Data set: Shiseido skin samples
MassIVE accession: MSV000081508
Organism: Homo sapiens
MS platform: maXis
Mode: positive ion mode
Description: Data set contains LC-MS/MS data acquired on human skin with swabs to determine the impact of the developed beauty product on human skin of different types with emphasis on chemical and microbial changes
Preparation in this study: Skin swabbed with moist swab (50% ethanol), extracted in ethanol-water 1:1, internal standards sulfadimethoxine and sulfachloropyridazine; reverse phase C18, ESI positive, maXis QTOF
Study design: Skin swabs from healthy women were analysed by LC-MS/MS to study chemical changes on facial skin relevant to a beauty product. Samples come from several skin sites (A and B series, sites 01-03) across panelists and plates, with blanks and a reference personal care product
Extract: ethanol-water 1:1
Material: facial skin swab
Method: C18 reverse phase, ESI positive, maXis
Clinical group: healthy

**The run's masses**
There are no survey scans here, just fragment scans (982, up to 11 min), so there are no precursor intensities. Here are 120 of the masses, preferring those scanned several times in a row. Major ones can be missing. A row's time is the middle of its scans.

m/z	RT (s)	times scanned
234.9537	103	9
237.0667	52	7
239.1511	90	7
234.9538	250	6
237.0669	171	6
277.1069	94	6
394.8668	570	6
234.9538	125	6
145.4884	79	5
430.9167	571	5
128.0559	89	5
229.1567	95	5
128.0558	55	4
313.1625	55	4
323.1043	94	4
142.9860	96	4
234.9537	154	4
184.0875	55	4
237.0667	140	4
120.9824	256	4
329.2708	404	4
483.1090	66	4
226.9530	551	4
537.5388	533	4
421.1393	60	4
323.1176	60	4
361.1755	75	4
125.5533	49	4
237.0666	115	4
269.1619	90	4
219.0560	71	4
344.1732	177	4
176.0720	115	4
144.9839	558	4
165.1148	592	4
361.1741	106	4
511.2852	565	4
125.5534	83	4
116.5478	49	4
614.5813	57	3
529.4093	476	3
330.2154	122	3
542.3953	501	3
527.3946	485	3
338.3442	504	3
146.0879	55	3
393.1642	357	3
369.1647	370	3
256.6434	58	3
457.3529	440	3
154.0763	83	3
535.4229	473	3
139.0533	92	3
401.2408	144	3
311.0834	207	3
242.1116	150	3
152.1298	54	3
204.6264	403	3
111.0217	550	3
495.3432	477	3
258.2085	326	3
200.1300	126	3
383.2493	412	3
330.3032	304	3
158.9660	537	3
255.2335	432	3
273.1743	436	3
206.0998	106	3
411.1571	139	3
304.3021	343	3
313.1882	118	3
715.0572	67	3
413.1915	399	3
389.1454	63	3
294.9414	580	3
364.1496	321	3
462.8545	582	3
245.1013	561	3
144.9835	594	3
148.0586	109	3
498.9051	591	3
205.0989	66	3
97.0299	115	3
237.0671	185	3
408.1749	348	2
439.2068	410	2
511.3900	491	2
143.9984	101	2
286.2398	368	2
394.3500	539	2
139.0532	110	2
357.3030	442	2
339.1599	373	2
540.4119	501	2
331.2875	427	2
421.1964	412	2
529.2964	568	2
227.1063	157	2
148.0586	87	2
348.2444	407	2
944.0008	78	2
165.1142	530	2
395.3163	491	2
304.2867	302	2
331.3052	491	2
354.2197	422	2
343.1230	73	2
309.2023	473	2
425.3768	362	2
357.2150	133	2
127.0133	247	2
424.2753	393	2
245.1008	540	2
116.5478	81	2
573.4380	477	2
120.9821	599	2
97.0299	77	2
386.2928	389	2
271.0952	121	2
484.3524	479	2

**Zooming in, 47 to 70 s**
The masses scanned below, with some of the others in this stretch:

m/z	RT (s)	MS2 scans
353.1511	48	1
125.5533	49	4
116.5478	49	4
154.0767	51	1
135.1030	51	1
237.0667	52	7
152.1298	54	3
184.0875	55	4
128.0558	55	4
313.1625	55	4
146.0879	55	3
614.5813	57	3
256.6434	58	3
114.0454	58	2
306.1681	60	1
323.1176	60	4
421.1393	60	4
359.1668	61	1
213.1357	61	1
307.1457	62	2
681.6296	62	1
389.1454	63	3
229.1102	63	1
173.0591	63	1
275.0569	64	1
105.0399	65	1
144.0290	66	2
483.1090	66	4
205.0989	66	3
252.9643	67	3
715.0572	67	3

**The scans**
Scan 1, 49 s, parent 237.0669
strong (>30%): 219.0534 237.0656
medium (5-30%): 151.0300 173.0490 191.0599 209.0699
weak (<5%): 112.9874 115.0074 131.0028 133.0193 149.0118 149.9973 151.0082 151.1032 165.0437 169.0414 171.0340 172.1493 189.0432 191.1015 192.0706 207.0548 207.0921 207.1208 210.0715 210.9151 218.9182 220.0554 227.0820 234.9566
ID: Best ion formula, uncertain: C14H9N2O2+. A better scan would help confirm this. Confidence 0.84.
Peak assignments: 237.0656: C14H9N2O2+ (precursor); 209.0699: C13H9N2O+; 207.0548: C13H7N2O+; 191.0599: C13H7N2+

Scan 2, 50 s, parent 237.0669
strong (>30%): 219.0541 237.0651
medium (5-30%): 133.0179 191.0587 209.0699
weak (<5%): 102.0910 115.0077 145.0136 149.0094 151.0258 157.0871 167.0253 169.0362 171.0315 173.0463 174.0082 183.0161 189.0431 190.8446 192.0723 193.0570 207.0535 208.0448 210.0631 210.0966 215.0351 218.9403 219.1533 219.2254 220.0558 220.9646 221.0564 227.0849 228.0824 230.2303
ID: C14H9N2O2+; most likely C14H8N2O2 as [M+H]+. No structure assigned. A better scan would help confirm this. Confidence 0.84.
Possible structures for C14H8N2O2 [M+H]+ (probability): O=c1[nH]c2cc3c4c(cccc4c2[nH]c1=O)C=C3 0.22; O=c1ccc2nc(O)cc3c4ccccc4n1c23 0.09; O=c1cccc(C#CC#Cc2cccc(=O)[nH]2)[nH]1 0.07; none of these 0.62
Peak assignments: 237.0651: C14H9N2O2+ (precursor); 209.0699: C13H9N2O+; 207.0535: C13H7N2O+; 191.0587: C13H7N2+

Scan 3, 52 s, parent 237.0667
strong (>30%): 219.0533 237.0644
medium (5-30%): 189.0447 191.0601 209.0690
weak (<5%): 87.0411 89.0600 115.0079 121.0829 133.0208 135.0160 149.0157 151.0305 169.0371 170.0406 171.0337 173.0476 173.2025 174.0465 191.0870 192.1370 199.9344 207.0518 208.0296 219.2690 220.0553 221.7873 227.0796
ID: C14H9N2O2+; most likely C14H8N2O2 as [M+H]+. No structure assigned. A better scan would help confirm this. Confidence 0.85.
Possible structures for C14H8N2O2 [M+H]+ (probability): O=c1[nH]c2cc3c4c(cccc4c2[nH]c1=O)C=C3 0.22; O=c1ccc2nc(O)cc3c4ccccc4n1c23 0.09; O=c1cccc(C#CC#Cc2cccc(=O)[nH]2)[nH]1 0.07; none of these 0.62
Peak assignments: 237.0644: C14H9N2O2+ (precursor); 209.0690: C13H9N2O+; 191.0601: C13H7N2+

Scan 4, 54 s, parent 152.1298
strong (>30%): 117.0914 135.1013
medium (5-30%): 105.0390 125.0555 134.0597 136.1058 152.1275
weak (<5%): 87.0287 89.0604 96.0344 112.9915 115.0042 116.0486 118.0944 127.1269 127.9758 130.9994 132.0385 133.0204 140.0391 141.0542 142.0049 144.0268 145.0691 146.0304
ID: C6H18NO3+; most likely C6H14O3 as [M+NH4]+. No structure assigned. A better scan would help confirm this. Confidence 0.76.
Possible structures for C6H14O3 [M+NH4]+ (probability): 1,1'-oxydi-2-propanol, CC(O)COCC(C)O 0.12; poly(propylene glycol) macromolecule, CC(O)COC(C)CO 0.09; 3-(3-hydroxypropoxy)propan-1-ol, OCCCOCCCO 0.05; none of these 0.74
Peak assignments: 152.1275: C6H18NO3+ (precursor); 135.1013: C6H15O3+; 117.0914: C6H13O2+

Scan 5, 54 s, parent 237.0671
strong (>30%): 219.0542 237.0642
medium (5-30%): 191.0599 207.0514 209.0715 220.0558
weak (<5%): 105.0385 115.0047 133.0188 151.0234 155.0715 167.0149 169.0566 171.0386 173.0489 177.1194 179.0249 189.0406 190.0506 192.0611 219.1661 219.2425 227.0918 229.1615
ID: C14H9N2O2+; most likely C14H8N2O2 as [M+H]+. No structure assigned. A better scan would help confirm this. Confidence 0.83.
Possible structures for C14H8N2O2 [M+H]+ (probability): O=c1[nH]c2cc3c4c(cccc4c2[nH]c1=O)C=C3 0.22; O=c1ccc2nc(O)cc3c4ccccc4n1c23 0.09; O=c1cccc(C#CC#Cc2cccc(=O)[nH]2)[nH]1 0.07; none of these 0.62
Peak assignments: 237.0642: C14H9N2O2+ (precursor); 209.0715: C13H9N2O+; 191.0599: C13H7N2+

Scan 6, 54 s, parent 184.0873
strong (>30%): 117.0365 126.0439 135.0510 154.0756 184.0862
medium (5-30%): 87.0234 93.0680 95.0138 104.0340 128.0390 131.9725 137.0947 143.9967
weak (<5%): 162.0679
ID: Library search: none. No formula scored well. Neutral losses: CH2O to 154.0756.

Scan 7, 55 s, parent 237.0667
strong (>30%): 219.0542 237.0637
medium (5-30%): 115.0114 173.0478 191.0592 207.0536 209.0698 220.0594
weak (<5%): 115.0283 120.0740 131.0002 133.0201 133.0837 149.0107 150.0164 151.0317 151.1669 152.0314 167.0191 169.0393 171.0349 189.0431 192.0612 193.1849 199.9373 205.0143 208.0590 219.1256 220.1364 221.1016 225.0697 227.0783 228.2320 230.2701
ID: Best ion formula, uncertain: C14H9N2O2+. A better scan would help confirm this. Confidence 0.89.
Peak assignments: 237.0637: C14H9N2O2+ (precursor); 209.0698: C13H9N2O+; 207.0536: C13H7N2O+; 191.0592: C13H7N2+

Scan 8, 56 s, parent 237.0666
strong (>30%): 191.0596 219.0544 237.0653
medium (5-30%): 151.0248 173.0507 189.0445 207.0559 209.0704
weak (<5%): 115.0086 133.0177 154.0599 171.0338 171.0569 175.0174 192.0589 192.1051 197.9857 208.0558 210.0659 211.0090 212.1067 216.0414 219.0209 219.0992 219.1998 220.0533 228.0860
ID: Ion formula C14H9N2O2+; adduct and structure open. A better scan would help confirm this. Confidence 0.91.
Peak assignments: 237.0653: C14H9N2O2+ (precursor); 209.0704: C13H9N2O+; 207.0559: C13H7N2O+; 191.0596: C13H7N2+

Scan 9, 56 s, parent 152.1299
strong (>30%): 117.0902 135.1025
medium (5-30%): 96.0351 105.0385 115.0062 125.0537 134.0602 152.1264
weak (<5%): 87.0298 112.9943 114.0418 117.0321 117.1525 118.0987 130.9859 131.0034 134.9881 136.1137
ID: C6H18NO3+; most likely C6H14O3 as [M+NH4]+. No structure assigned. Confidence 0.80. Likely class: Organooxygen compounds.
Possible structures for C6H14O3 [M+NH4]+ (probability): 1,1'-oxydi-2-propanol, CC(O)COCC(C)O 0.17; poly(propylene glycol) macromolecule, CC(O)COC(C)CO 0.12; 3-(3-hydroxypropoxy)propan-1-ol, OCCCOCCCO 0.07; none of these 0.64
Peak assignments: 152.1264: C6H18NO3+ (precursor); 135.1025: C6H15O3+; 117.0902: C6H13O2+

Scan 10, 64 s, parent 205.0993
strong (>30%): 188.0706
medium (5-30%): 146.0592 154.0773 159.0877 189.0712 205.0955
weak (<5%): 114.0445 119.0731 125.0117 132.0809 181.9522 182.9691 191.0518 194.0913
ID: Tentatively Tryptophan, NC(Cc1c[nH]c2ccccc12)C(=O)O (C11H12N2O2, [M+H]+). A better scan would help confirm this. Confidence 0.69.
Possible structures for C11H12N2O2 [M+H]+ (probability): Tryptophan, NC(Cc1c[nH]c2ccccc12)C(=O)O 0.69; none of these 0.31
Peak assignments: 205.0955: C11H13N2O2+ (precursor); 188.0706: C11H10NO2+; 146.0592: C9H8NO+

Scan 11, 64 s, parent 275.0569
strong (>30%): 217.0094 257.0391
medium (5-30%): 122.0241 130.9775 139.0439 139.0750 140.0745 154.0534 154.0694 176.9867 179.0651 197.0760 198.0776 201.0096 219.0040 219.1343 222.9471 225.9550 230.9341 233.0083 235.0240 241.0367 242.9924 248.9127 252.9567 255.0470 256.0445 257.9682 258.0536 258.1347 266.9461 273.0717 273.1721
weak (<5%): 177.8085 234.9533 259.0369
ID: Best ion formula, uncertain: C14H11O6+. A better scan would help confirm this. Much of the strong signal is not assigned to this ion.

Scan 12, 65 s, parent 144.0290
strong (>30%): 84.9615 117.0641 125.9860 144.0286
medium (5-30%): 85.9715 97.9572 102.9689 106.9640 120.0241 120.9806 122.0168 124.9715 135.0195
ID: Likely inorganic or metal-containing ion. A better scan would help confirm this. Confidence 0.78.

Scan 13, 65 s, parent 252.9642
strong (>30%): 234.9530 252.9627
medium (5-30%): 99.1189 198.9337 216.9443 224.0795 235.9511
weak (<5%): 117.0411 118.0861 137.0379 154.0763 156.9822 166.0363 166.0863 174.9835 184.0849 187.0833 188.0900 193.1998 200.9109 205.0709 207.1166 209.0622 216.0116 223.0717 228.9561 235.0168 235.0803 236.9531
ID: Likely inorganic or metal-containing ion. Confidence 0.80.

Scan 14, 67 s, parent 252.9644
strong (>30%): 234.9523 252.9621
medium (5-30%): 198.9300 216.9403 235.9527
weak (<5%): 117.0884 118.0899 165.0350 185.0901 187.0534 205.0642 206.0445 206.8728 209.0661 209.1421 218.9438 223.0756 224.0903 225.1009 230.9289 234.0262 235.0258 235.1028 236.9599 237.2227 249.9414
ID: Likely inorganic or metal-containing ion. Confidence 0.80.

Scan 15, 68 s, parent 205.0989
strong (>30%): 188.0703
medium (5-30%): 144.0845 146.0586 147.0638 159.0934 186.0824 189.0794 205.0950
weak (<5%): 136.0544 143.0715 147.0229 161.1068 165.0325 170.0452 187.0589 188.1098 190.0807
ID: Likely Tryptophan, NC(Cc1c[nH]c2ccccc12)C(=O)O (C11H12N2O2, [M+H]+). Confidence 0.81. Likely class: Indoles and derivatives.
Possible structures for C11H12N2O2 [M+H]+ (probability): Tryptophan, NC(Cc1c[nH]c2ccccc12)C(=O)O 0.81; none of these 0.19
Peak assignments: 205.0950: C11H13N2O2+ (precursor); 188.0703: C11H10NO2+; 159.0934: C10H11N2+ tryptophan immonium; 146.0586: C9H8NO+

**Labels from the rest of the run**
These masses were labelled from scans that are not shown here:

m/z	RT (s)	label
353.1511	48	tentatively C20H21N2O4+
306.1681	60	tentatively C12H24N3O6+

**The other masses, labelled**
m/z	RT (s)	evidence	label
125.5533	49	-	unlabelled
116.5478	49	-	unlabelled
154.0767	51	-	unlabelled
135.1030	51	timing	probably [M+H]+ of the molecule that gives 152.1298 (C6H14O3)
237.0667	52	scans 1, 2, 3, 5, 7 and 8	probably C14H8N2O2 [M+H]+
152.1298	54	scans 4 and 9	probably C6H14O3 [M+NH4]+
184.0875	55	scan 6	unlabelled
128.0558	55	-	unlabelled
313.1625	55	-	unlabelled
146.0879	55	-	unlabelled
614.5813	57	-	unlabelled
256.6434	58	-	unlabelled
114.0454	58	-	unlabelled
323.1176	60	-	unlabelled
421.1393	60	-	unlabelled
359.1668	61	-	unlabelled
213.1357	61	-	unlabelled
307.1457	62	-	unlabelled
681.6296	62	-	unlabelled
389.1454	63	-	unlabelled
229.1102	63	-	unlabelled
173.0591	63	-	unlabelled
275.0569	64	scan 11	tentatively C14H11O6+ (the spectrum may be mixed)
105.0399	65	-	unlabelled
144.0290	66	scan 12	probably an inorganic or metal-containing ion
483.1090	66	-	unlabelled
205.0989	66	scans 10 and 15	likely Tryptophan, C11H12N2O2 [M+H]+
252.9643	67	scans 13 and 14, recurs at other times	probably an inorganic or metal-containing ion (perhaps background, or a peak's tail)
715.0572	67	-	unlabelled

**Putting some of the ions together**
- At 54 s, 2 masses probably come from one molecule, C6H14O3: 152.1298 [M+NH4]+ and 135.1030 [M+H]+.